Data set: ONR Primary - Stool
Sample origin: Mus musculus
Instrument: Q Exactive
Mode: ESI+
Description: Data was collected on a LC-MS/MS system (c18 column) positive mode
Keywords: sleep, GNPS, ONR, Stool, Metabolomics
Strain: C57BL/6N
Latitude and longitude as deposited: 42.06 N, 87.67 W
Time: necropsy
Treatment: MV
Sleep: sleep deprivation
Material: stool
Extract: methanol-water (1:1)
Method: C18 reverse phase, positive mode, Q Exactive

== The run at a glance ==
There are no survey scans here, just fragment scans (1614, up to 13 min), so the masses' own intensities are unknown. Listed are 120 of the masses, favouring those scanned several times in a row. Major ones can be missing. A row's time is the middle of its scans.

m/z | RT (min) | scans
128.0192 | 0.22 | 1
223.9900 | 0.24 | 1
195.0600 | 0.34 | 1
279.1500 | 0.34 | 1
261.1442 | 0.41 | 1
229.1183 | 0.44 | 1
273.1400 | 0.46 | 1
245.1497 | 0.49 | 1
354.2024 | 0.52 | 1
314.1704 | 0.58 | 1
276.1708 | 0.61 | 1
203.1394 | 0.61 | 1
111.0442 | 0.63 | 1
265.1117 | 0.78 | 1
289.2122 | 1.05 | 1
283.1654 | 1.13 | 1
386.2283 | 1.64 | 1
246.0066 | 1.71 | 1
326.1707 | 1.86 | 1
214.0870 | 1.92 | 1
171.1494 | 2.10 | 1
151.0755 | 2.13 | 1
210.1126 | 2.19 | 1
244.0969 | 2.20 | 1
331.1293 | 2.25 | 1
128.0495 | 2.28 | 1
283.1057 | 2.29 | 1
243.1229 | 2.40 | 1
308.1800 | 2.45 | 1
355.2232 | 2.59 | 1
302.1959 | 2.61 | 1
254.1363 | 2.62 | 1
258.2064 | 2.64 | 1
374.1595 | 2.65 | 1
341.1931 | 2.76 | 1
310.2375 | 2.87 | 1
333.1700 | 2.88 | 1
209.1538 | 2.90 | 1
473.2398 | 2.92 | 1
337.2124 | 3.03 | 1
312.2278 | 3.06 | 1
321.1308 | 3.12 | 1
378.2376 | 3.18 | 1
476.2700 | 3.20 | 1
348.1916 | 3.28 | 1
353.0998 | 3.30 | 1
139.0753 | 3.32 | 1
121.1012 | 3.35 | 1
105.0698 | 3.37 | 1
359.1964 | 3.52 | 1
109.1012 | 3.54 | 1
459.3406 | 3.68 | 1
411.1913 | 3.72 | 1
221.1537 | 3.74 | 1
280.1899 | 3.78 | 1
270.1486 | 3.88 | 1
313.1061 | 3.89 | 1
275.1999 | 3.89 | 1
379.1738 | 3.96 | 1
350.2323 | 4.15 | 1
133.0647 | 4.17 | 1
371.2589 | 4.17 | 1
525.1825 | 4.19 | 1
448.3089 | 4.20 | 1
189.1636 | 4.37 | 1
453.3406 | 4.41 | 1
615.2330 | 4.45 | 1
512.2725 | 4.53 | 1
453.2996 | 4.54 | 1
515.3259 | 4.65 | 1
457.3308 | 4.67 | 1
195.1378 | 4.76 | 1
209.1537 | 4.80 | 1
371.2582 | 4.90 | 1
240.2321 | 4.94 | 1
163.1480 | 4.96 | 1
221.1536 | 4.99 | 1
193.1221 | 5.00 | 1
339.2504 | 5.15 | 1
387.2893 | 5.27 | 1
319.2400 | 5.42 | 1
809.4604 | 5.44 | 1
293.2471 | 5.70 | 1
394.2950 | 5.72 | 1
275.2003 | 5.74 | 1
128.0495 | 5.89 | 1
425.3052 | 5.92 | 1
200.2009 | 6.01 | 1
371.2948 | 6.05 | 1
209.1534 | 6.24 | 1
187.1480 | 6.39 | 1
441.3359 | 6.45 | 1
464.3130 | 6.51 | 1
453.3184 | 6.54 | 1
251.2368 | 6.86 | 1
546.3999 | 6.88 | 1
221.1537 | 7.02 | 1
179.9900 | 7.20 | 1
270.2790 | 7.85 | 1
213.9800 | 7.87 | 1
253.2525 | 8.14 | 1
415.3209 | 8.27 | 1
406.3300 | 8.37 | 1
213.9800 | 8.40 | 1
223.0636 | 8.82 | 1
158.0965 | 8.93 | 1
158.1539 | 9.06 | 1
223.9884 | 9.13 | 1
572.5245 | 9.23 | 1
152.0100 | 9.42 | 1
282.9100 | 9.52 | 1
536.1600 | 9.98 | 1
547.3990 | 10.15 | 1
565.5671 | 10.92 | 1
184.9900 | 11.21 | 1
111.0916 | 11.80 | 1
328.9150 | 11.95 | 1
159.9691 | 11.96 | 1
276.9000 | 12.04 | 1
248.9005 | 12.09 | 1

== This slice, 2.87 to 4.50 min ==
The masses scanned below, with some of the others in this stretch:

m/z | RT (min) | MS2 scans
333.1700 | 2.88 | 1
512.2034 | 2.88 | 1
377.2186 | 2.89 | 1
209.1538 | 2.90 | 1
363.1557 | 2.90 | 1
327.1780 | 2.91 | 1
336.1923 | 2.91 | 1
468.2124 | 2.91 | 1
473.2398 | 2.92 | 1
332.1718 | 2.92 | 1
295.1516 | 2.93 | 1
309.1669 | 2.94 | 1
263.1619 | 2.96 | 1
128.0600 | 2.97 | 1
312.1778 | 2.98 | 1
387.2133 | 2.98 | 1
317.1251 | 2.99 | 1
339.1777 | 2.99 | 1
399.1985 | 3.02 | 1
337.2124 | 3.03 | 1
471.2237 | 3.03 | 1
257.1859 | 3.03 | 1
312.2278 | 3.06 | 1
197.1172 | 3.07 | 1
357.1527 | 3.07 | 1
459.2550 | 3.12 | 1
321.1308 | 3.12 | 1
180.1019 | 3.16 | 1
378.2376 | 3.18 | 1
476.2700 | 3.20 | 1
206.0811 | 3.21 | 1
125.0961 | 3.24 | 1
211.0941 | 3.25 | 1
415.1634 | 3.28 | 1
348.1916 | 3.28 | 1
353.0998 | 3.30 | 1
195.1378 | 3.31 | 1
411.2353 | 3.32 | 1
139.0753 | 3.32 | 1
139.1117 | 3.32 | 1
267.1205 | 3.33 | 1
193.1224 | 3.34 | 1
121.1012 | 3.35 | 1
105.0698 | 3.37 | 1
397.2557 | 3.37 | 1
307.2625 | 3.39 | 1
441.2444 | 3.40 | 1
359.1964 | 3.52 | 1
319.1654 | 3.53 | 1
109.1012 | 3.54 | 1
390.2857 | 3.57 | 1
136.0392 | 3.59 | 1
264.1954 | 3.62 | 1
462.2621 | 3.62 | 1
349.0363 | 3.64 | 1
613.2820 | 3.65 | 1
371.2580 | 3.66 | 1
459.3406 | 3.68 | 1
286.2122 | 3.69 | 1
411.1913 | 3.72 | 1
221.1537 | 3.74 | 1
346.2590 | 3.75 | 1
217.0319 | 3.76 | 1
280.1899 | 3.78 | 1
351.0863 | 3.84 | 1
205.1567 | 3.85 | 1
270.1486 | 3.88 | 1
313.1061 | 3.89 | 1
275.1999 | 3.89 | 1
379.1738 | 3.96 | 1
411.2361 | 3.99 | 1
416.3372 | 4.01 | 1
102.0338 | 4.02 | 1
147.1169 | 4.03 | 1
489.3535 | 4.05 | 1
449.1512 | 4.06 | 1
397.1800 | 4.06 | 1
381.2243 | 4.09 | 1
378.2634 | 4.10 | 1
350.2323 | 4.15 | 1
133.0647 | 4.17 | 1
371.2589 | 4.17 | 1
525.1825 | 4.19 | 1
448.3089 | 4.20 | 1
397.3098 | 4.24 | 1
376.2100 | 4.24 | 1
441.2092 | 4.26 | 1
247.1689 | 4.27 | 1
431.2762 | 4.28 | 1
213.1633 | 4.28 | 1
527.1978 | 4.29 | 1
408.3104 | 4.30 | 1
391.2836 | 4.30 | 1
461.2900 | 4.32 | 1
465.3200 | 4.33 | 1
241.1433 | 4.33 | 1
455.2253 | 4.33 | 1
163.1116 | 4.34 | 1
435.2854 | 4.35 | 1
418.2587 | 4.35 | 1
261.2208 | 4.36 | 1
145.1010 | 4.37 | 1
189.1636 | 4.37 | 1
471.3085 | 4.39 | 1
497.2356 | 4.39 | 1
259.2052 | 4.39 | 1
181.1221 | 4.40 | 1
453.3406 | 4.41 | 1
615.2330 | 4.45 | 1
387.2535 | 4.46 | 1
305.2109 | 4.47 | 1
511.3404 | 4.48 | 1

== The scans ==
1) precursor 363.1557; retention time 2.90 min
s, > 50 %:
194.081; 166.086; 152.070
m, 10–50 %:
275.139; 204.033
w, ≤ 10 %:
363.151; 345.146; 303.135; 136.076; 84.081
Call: Tentative composition C18H23N2O6+. Confidence 0.50.
Annotated peaks:
- 84.081 = C5H10N+
- 136.076 = C8H10NO+
- 152.070 = C8H10NO2+
- 166.086 = C9H12NO2+
- 194.081 = C10H12NO3+
- 275.139 = C15H19N2O3+ loss of C3H4O3
- 303.135 = C16H19N2O4+ loss of C2H4O2
- 363.151 = precursor

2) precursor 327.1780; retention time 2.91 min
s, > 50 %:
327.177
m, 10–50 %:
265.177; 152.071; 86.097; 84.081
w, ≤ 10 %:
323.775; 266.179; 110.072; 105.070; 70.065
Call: Low-mass fragments fit 152.071 C8H10NO2+, 105.070 C8H9+, 86.097 C5H12N+, 84.081 C5H10N+, 70.065 C4H8N+. Often a marker: 86.097 (leucine or isoleucine immonium), 84.081 (lysine or pipecolate immonium); isomers are possible.

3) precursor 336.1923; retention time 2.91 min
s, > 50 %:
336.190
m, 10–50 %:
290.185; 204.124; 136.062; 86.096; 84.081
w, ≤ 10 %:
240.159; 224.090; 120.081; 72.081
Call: Likely formula C17H25N3O4 ([M+H]+, ion C17H26N3O4+). A better scan would help confirm this. Confidence 0.75.
Structure candidates for C17H25N3O4 [M+H]+, most likely first:
- Ile-Gly-Phe, CCC(C)C(N)C(=O)NCC(=O)NC(Cc1ccccc1)C(=O)O: 0.42
- Leu-Gly-Phe, CC(C)CC(N)C(=O)NCC(=O)NC(Cc1ccccc1)C(=O)O: 0.11
- something else: 0.47
Annotated peaks:
- 72.081 = C4H10N+
- 84.081 = C5H10N+
- 86.096 = C5H12N+
- 120.081 = C8H10N+
- 240.159 = C13H22NO3+ loss of C4H4N2O
- 290.185 = C16H24N3O2+ loss of CH2O2
- 336.190 = precursor

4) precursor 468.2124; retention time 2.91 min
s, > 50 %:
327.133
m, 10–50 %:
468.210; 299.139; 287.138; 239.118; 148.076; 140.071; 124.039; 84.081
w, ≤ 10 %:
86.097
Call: Ranked ion formulas (unconfirmed): C25H30N3O6+ 0.62. If right, neutral C25H29N3O6, [M+H]+. Under C25H30N3O6+: peaks explained: 327.133 C18H19N2O4+, 299.139 C17H19N2O3+, 287.138 C16H19N2O3+, 239.118 C15H15N2O+, 148.076 C9H10NO+, 140.071 C7H10NO2+, 124.039 C6H6NO2+, 86.097 C5H12N+, 84.081 C5H10N+.

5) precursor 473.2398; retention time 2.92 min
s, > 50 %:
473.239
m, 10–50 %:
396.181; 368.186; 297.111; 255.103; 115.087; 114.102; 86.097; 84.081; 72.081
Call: Likely formula C24H32N4O6 ([M+H]+, ion C24H33N4O6+). A better scan would help confirm this. Confidence 0.73.
Annotated peaks:
- 72.081 = C4H10N+
- 84.081 = C5H10N+
- 86.097 = C5H12N+
- 114.102 = C5H12N3+
- 115.087 = C5H11N2O+
- 255.103 = C16H15O3+
- 297.111 = C18H17O4+
- 368.186 = C22H26NO4+
- 396.181 = C23H26NO5+ loss of CH7N3O
- 473.239 = precursor

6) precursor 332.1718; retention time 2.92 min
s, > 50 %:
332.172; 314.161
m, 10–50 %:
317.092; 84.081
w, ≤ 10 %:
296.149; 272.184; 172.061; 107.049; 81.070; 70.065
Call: Neutral losses: H2O to 314.161. Low-mass fragments fit 107.049 C7H7O+, 84.081 C5H10N+, 81.070 C6H9+, 70.065 C4H8N+. Often a marker: 84.081 (lysine or pipecolate immonium); isomers are possible.

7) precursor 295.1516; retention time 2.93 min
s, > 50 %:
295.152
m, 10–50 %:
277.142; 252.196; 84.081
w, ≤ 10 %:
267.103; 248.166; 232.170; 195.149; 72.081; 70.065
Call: Neutral losses: H2O to 277.142. Low-mass fragments fit 84.081 C5H10N+, 72.081 C4H10N+, 70.065 C4H8N+. Often a marker: 84.081 (lysine or pipecolate immonium), 70.065 (proline immonium); isomers are possible.

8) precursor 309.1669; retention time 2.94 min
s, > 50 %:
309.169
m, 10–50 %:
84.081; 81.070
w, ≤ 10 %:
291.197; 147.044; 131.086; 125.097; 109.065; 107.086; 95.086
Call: Low-mass fragments fit 131.086 C10H11+, 125.097 C8H13O+, 109.065 C7H9O+, 107.086 C8H11+, 95.086 C7H11+, 84.081 C5H10N+, 81.070 C6H9+. Often a marker: 84.081 (lysine or pipecolate immonium); isomers are possible.

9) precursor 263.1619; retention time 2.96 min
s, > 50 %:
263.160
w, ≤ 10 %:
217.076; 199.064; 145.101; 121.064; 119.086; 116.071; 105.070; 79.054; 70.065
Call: Low-mass fragments fit 116.071 C5H10NO2+, 79.054 C6H7+, 70.065 C4H8N+. Often a marker: 70.065 (proline immonium); isomers are possible.

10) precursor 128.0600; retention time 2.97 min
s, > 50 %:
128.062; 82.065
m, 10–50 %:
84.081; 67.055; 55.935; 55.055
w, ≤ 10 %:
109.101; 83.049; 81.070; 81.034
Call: Low-mass fragments fit 83.049 C5H7O+, 82.065 C5H8N+, 81.034 C5H5O+, 67.055 C5H7+, 55.055 C4H7+.

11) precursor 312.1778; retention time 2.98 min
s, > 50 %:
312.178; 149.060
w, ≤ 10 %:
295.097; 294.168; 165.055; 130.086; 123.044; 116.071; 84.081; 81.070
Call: Tentative composition C14H27NNaO5+. Another ion of the same compound would help confirm this. Confidence 0.79.
Annotated peaks:
- 84.081 = C5H10N+
- 123.044 = C7H7O2+
- 130.086 = C6H12NO2+
- 149.060 = C9H9O2+
- 165.055 = C9H9O3+
- 294.168 = C14H25NNaO4+ loss of H2O
- 312.178 = precursor

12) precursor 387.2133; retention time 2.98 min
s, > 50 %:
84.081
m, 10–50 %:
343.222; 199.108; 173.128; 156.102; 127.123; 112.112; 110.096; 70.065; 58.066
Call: Ranked ion formulas (unconfirmed): C18H31N2O7+ 0.18. Low-mass fragments fit 156.102 C8H14NO2+, 127.123 C7H15N2+, 112.112 C7H14N+, 110.096 C7H12N+, 84.081 C5H10N+, 70.065 C4H8N+, 58.066 C3H8N+. Often a marker: 84.081 (lysine or pipecolate immonium), 70.065 (proline immonium); isomers are possible.

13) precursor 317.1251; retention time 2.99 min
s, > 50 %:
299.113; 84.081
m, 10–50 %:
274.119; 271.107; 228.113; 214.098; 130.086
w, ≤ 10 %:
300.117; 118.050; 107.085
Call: Likely formula C15H16N4O4 ([M+H]+, ion C15H17N4O4+). A better scan would help confirm this. Confidence 0.80.
Annotated peaks:
- 84.081 = C5H10N+
- 107.085 = C8H11+
- 118.050 = C4H8NO3+
- 130.086 = C6H12NO2+
- 214.098 = C12H12N3O+
- 228.113 = C13H14N3O+ loss of C2H3NO3
- 274.119 = C14H16N3O3+ loss of HNCO
- 299.113 = C15H15N4O3+ loss of H2O

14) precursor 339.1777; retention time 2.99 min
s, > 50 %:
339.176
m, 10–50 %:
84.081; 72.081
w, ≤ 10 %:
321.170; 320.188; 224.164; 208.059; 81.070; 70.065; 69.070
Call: Ranked ion formulas (unconfirmed): C12H28N4O5P+ 0.26. Low-mass fragments fit 84.081 C5H10N+, 81.070 C6H9+, 72.081 C4H10N+, 70.065 C4H8N+, 69.070 C5H9+. Often a marker: 84.081 (lysine or pipecolate immonium), 70.065 (proline immonium); isomers are possible.

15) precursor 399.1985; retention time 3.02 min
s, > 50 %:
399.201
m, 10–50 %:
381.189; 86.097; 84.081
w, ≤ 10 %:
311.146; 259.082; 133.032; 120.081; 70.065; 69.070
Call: C22H25F2N4O+ fits the precursor's mass; [M+H]+ of C22H24F2N4O. Structure not assigned.
Annotated peaks:
- 69.070 = C5H9+
- 70.065 = C4H8N+
- 84.081 = C5H10N+
- 86.097 = C5H12N+
- 259.082 = C15H11F2NO+•
- 381.189 = C22H23F2N4+ loss of H2O
- 399.201 = precursor

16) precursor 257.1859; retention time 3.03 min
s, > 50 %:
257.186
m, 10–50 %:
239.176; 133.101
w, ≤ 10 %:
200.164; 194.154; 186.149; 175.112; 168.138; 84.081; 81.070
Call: Tentative composition C13H25N2O3+. Confidence 0.82.
Annotated peaks:
- 81.070 = C6H9+
- 84.081 = C5H10N+
- 133.101 = C10H13+
- 168.138 = C10H18NO+ loss of C3H7NO2
- 175.112 = C12H15O+
- 186.149 = C10H20NO2+ loss of C3H5NO
- 194.154 = C12H20NO+ loss of CH5NO2
- 200.164 = C11H22NO2+ loss of C2H3NO
- 239.176 = C13H23N2O2+ loss of H2O
- 257.186 = precursor

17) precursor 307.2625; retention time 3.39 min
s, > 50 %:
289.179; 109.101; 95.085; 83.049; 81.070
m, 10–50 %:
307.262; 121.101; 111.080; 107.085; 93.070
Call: Likely formula C20H34O2 ([M+H]+, ion C20H35O2+). Confidence 0.77.
Annotated peaks:
- 81.070 = C6H9+
- 83.049 = C5H7O+
- 93.070 = C7H9+
- 95.085 = C7H11+
- 107.085 = C8H11+
- 109.101 = C8H13+
- 111.080 = C7H11O+
- 121.101 = C9H13+
- 307.262 = precursor

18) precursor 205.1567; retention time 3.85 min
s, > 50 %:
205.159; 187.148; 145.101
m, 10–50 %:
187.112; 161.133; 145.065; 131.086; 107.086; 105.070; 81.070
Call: Low-mass fragments fit 145.101 C11H13+, 131.086 C10H11+, 107.086 C8H11+, 81.070 C6H9+.

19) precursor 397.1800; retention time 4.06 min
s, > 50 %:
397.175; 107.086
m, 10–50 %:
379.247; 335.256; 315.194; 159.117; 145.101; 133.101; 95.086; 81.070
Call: Low-mass fragments fit 159.117 C12H15+, 145.101 C11H13+, 133.101 C10H13+, 107.086 C8H11+, 95.086 C7H11+, 81.070 C6H9+.

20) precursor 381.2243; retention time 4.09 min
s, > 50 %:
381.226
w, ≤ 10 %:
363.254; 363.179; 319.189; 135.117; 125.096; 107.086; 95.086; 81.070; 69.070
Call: Ion formula C19H34NaO6+; adduct and structure open. Another ion of the same compound would help confirm this. Confidence 0.91.
Annotated peaks:
- 69.070 = C5H9+
- 81.070 = C6H9+
- 95.086 = C7H11+
- 107.086 = C8H11+
- 125.096 = C8H13O+
- 135.117 = C10H15+
- 381.226 = precursor

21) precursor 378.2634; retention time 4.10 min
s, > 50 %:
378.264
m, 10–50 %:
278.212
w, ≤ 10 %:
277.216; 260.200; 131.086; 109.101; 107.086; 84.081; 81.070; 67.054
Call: Ion formula C22H36NO4+; adduct and structure open. Confidence 1.00.
Annotated peaks:
- 67.054 = C5H7+
- 81.070 = C6H9+
- 84.081 = C5H10N+
- 107.086 = C8H11+
- 109.101 = C8H13+
- 131.086 = C10H11+
- 260.200 = C17H26NO+
- 277.216 = C18H29O2+
- 278.212 = C17H28NO2+
- 378.264 = precursor

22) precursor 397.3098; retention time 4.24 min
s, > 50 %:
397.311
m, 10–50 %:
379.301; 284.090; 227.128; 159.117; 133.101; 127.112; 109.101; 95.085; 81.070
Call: Neutral losses: H2O to 379.301. Low-mass fragments fit 159.117 C12H15+, 133.101 C10H13+, 109.101 C8H13+, 95.085 C7H11+, 81.070 C6H9+.

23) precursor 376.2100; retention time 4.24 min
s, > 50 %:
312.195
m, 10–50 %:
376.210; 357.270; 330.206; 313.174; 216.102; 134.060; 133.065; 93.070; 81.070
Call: Tentative composition C21H30NO5+. Confidence 0.79.
Annotated peaks:
- 81.070 = C6H9+
- 93.070 = C7H9+
- 133.065 = C9H9O+
- 134.060 = C8H8NO+
- 216.102 = C13H14NO2+
- 312.195 = C20H26NO2+ loss of CH2O2 + H2O
- 330.206 = C20H28NO3+ loss of CH2O2
- 376.210 = precursor

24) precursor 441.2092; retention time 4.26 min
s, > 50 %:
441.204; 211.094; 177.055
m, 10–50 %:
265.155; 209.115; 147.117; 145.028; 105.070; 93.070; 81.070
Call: Low-mass fragments fit 147.117 C11H15+, 105.070 C8H9+, 93.070 C7H9+, 81.070 C6H9+.

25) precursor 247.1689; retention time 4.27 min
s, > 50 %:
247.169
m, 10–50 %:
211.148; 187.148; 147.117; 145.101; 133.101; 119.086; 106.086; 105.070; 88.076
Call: Neutral losses: 2 H2O to 211.148, C2H4O2 to 187.148. Low-mass fragments fit 147.117 C11H15+, 145.101 C11H13+, 133.101 C10H13+, 119.086 C9H11+, 105.070 C8H9+.

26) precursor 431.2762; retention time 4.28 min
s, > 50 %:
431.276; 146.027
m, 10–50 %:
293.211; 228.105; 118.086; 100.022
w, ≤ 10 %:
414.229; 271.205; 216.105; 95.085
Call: Tentative composition C24H40NaO5+. A better scan would help confirm this.

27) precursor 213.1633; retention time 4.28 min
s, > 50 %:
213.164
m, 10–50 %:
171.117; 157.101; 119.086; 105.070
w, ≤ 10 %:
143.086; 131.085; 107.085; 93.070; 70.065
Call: Neutral losses: C3H6 to 171.117, C4H8 to 157.101. Low-mass fragments fit 171.117 C13H15+, 157.101 C12H13+, 143.086 C11H11+, 131.085 C10H11+, 119.086 C9H11+, 107.085 C8H11+, 105.070 C8H9+, 93.070 C7H9+.

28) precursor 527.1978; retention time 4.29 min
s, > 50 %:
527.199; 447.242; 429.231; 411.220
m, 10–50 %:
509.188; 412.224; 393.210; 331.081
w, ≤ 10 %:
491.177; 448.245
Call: Neutral losses: H2O to 509.188, SO3 to 447.242.

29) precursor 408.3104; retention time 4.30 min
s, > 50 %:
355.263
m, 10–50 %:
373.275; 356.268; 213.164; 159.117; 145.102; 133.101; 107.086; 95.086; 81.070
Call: [M+NH4]+ of C24H38O4; a weak lead is 7alpha-hydroxy-3-oxo-5beta-cholan-24-oate, CC(CCC(=O)O)C1CCC2C3C(O)CC4CC(=O)CCC4(C)C3CCC12C or something close to it. Confidence 0.66. Class: Steroids and steroid derivatives.
Annotated peaks:
- 81.070 = C6H9+
- 95.086 = C7H11+
- 107.086 = C8H11+
- 133.101 = C10H13+
- 145.102 = C11H13+
- 159.117 = C12H15+
- 213.164 = C16H21+
- 355.263 = C24H35O2+ loss of 2 H2O + NH3
- 373.275 = C24H37O3+ loss of H2O + NH3

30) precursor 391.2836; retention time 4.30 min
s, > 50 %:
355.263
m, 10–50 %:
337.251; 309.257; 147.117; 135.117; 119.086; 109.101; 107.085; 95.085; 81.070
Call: Appears at about the same time as scan 29, and together they fit one molecule, C24H38O4, as [M+NH4]+ there and [M+H]+ here. So this ion is probably C24H39O4+.
Annotated peaks:
- 81.070 = C6H9+
- 95.085 = C7H11+
- 107.085 = C8H11+
- 109.101 = C8H13+
- 119.086 = C9H11+
- 135.117 = C10H15+
- 147.117 = C11H15+
- 309.257 = C23H33+
- 337.251 = C24H33O+ loss of 3 H2O
- 355.263 = C24H35O2+ loss of 2 H2O

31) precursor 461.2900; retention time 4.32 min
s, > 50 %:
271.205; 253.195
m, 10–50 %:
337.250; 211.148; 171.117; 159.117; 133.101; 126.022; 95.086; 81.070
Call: Low-mass fragments fit 171.117 C13H15+, 159.117 C12H15+, 133.101 C10H13+, 95.086 C7H11+, 81.070 C6H9+.

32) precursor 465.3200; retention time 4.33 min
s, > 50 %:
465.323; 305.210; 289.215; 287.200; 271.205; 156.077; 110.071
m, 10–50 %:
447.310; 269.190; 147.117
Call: Ranked ion formulas (unconfirmed): C23H41N6O4+ 0.09. Neutral losses: H2O to 447.310. Low-mass fragments fit 147.117 C11H15+, 110.071 C5H8N3+. Often a marker: 110.071 (histidine immonium); isomers are possible.

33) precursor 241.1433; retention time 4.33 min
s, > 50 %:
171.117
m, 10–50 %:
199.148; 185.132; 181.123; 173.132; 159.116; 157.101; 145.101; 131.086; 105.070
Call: Tentative composition C13H21O4+. Confidence 0.53.
Annotated peaks:
- 105.070 = C8H9+
- 131.086 = C10H11+
- 145.101 = C11H13+
- 157.101 = C12H13+
- 159.116 = C12H15+
- 181.123 = C11H17O2+ loss of C2H4O2

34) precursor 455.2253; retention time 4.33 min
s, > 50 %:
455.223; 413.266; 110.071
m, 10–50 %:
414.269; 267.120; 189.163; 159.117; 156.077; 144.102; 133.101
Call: Low-mass fragments fit 159.117 C12H15+, 156.077 C6H10N3O2+, 133.101 C10H13+, 110.071 C5H8N3+. Often a marker: 110.071 (histidine immonium); isomers are possible.

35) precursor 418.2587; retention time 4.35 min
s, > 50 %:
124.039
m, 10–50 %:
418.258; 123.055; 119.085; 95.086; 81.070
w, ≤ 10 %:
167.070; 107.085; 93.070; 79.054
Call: Ranked ion formulas (unconfirmed): C24H36NO5+ 0.79. Under C24H36NO5+: fragments: 167.070 C9H11O3+, 119.085 C9H11+, 107.085 C8H11+, 95.086 C7H11+, 93.070 C7H9+, 81.070 C6H9+, 79.054 C6H7+.

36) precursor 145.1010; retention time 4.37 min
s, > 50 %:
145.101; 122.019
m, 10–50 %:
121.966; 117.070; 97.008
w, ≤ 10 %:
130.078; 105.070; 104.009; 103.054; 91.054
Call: Ion formula C11H13+; adduct and structure open. Some main peaks are unassigned, so the spectrum may be mixed.

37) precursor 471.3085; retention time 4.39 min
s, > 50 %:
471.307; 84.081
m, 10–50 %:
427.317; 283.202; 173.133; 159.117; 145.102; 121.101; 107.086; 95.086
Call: Neutral losses: CO2 to 427.317. Low-mass fragments fit 173.133 C13H17+, 159.117 C12H15+, 145.102 C11H13+, 121.101 C9H13+, 107.086 C8H11+, 95.086 C7H11+, 84.081 C5H10N+. Often a marker: 84.081 (lysine or pipecolate immonium); isomers are possible.

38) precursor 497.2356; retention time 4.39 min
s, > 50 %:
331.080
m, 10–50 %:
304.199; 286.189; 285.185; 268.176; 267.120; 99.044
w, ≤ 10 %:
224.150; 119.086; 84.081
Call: Low-mass fragments fit 119.086 C9H11+, 84.081 C5H10N+.

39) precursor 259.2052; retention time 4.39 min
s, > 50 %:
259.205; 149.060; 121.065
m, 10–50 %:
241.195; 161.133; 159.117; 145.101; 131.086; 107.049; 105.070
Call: Ion formula C18H27O+; adduct and structure open. Confidence 1.00.
Annotated peaks:
- 105.070 = C8H9+
- 107.049 = C7H7O+
- 121.065 = C8H9O+
- 131.086 = C10H11+
- 145.101 = C11H13+
- 159.117 = C12H15+
- 161.133 = C12H17+ loss of C6H10O
- 241.195 = C18H25+ loss of H2O
- 259.205 = precursor

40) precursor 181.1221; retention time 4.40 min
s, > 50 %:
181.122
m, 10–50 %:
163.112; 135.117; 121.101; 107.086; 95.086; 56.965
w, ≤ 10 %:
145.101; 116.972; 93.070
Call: Likely Dihydroactinidiolide, CC1(C)CCCC2(C)OC(=O)C=C12 (C11H16O2, [M+H]+). Confidence 0.71. Class: Benzofurans.
Structure candidates for C11H16O2 [M+H]+, most likely first:
- Dihydroactinidiolide, CC1(C)CCCC2(C)OC(=O)C=C12: 0.71
- something else: 0.29
Annotated peaks:
- 93.070 = C7H9+ loss of C4H8O2
- 95.086 = C7H11+ loss of C4H6O2
- 107.086 = C8H11+ loss of C3H6O2
- 121.101 = C9H13+ loss of C2H4O2
- 135.117 = C10H15+ loss of CH2O2
- 145.101 = C11H13+ loss of 2 H2O
- 163.112 = C11H15O+ loss of H2O
- 181.122 = precursor

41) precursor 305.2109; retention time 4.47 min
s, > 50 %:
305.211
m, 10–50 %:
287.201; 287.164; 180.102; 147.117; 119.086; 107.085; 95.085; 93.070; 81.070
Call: Level 3: related to FA 18:4, with +CO (+27.9949 Da). (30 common, 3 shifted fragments) Likely C19H28O3, observed as [M+H]+. Treat the relationship as a lead only.
Annotated peaks:
- 81.070 = C6H9+
- 93.070 = C7H9+
- 95.085 = C7H11+
- 107.085 = C8H11+
- 119.086 = C9H11+
- 147.117 = C11H15+
- 287.201 = C19H27O2+ loss of H2O
- 305.211 = precursor

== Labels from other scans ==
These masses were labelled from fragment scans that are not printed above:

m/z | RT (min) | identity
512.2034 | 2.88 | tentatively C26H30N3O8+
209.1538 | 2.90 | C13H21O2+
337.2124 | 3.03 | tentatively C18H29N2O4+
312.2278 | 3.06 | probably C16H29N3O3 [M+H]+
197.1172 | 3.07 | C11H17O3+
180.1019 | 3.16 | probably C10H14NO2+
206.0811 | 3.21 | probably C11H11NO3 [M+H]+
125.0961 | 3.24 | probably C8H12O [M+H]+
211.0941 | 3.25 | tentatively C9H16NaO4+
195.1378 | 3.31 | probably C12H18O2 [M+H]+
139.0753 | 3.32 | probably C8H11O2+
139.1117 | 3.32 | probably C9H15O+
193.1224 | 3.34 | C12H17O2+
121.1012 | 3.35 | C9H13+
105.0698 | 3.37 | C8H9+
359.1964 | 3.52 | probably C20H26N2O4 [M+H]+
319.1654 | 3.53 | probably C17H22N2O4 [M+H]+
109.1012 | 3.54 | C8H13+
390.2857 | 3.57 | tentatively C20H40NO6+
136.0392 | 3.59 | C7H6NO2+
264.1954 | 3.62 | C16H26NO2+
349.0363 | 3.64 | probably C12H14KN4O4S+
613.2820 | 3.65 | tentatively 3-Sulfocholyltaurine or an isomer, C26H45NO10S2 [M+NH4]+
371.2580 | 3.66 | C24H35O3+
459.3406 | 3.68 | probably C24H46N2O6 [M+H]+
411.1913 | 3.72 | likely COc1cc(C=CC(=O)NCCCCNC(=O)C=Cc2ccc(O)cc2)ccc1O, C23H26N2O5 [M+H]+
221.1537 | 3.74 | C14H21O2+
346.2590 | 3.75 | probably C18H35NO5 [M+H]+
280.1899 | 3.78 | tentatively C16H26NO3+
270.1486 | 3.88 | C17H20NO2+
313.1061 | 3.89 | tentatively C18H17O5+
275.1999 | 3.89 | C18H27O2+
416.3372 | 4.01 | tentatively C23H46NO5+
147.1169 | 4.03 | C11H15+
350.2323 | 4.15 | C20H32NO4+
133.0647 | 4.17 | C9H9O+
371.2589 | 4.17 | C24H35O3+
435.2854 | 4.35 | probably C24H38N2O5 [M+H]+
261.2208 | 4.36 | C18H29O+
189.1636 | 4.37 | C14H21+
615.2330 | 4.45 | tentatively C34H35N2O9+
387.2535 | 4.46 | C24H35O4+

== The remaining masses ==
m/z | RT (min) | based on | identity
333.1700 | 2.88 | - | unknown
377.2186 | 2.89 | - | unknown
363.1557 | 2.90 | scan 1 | tentatively C18H23N2O6+
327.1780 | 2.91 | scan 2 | unknown
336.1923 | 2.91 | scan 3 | probably C17H25N3O4 [M+H]+
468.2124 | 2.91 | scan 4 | unknown
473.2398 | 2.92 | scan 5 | probably C24H32N4O6 [M+H]+
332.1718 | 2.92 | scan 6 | unknown
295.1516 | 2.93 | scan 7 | unknown
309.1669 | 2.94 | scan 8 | unknown
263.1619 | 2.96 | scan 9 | unknown
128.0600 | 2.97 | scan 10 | unknown
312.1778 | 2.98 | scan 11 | tentatively C14H27NNaO5+
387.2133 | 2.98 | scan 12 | unknown
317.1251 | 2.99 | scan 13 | probably C15H16N4O4 [M+H]+
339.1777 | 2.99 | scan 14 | unknown
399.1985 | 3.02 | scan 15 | probably C22H24F2N4O [M+H]+
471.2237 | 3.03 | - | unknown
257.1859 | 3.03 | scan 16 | tentatively C13H25N2O3+
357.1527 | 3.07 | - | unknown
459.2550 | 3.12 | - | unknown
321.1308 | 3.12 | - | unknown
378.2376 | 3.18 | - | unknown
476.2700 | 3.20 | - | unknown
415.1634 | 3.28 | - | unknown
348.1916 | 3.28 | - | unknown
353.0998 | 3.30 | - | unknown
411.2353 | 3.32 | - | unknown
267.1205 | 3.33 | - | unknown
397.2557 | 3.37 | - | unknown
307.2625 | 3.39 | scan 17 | probably C20H34O2 [M+H]+
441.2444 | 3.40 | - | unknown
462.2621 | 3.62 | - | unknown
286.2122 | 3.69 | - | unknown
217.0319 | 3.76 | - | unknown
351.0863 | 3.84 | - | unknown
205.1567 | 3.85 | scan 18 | unknown
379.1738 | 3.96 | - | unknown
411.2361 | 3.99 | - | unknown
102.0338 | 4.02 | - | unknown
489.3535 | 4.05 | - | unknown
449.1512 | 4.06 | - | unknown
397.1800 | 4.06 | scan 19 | unknown
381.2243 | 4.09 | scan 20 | probably C19H34NaO6+
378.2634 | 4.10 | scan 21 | C22H36NO4+
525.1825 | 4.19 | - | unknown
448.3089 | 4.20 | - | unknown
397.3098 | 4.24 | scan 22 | unknown
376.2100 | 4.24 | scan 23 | tentatively C21H30NO5+
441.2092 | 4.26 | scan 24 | unknown
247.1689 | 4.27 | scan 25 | unknown
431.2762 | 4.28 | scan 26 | tentatively C24H40NaO5+
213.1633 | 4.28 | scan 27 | unknown
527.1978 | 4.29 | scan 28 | unknown
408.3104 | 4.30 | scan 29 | tentatively 7alpha-hydroxy-3-oxo-5beta-cholan-24-oate or an isomer, C24H38O4 [M+NH4]+
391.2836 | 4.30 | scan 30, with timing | probably [M+H]+ of the molecule that gives 408.3104 (tentatively 7alpha-hydroxy-3-oxo-5beta-cholan-24-oate or an isomer)
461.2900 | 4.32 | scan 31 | unknown
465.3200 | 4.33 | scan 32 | unknown
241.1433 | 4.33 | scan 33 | tentatively C13H21O4+
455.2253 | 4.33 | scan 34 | unknown
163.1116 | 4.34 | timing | probably [M+H-H2O]+ of the molecule that gives 181.1221 (likely Dihydroactinidiolide)
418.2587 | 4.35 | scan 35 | unknown
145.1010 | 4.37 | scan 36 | probably C11H13+ (the spectrum may be mixed)
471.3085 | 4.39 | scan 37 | unknown
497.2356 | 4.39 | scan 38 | unknown
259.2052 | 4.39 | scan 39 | C18H27O+
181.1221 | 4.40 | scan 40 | likely Dihydroactinidiolide, C11H16O2 [M+H]+
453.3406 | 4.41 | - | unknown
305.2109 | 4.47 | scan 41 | probably C19H28O3 [M+H]+
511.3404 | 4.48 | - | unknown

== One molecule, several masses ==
- At 4.30 min, 2 masses probably come from one molecule, tentatively 7alpha-hydroxy-3-oxo-5beta-cholan-24-oate or an isomer (C24H38O4): 408.3104 [M+NH4]+ and 391.2836 [M+H]+.
- At 4.40 min, 2 masses probably come from one molecule, likely Dihydroactinidiolide (C11H16O2): 181.1221 [M+H]+ and 163.1116 [M+H-H2O]+.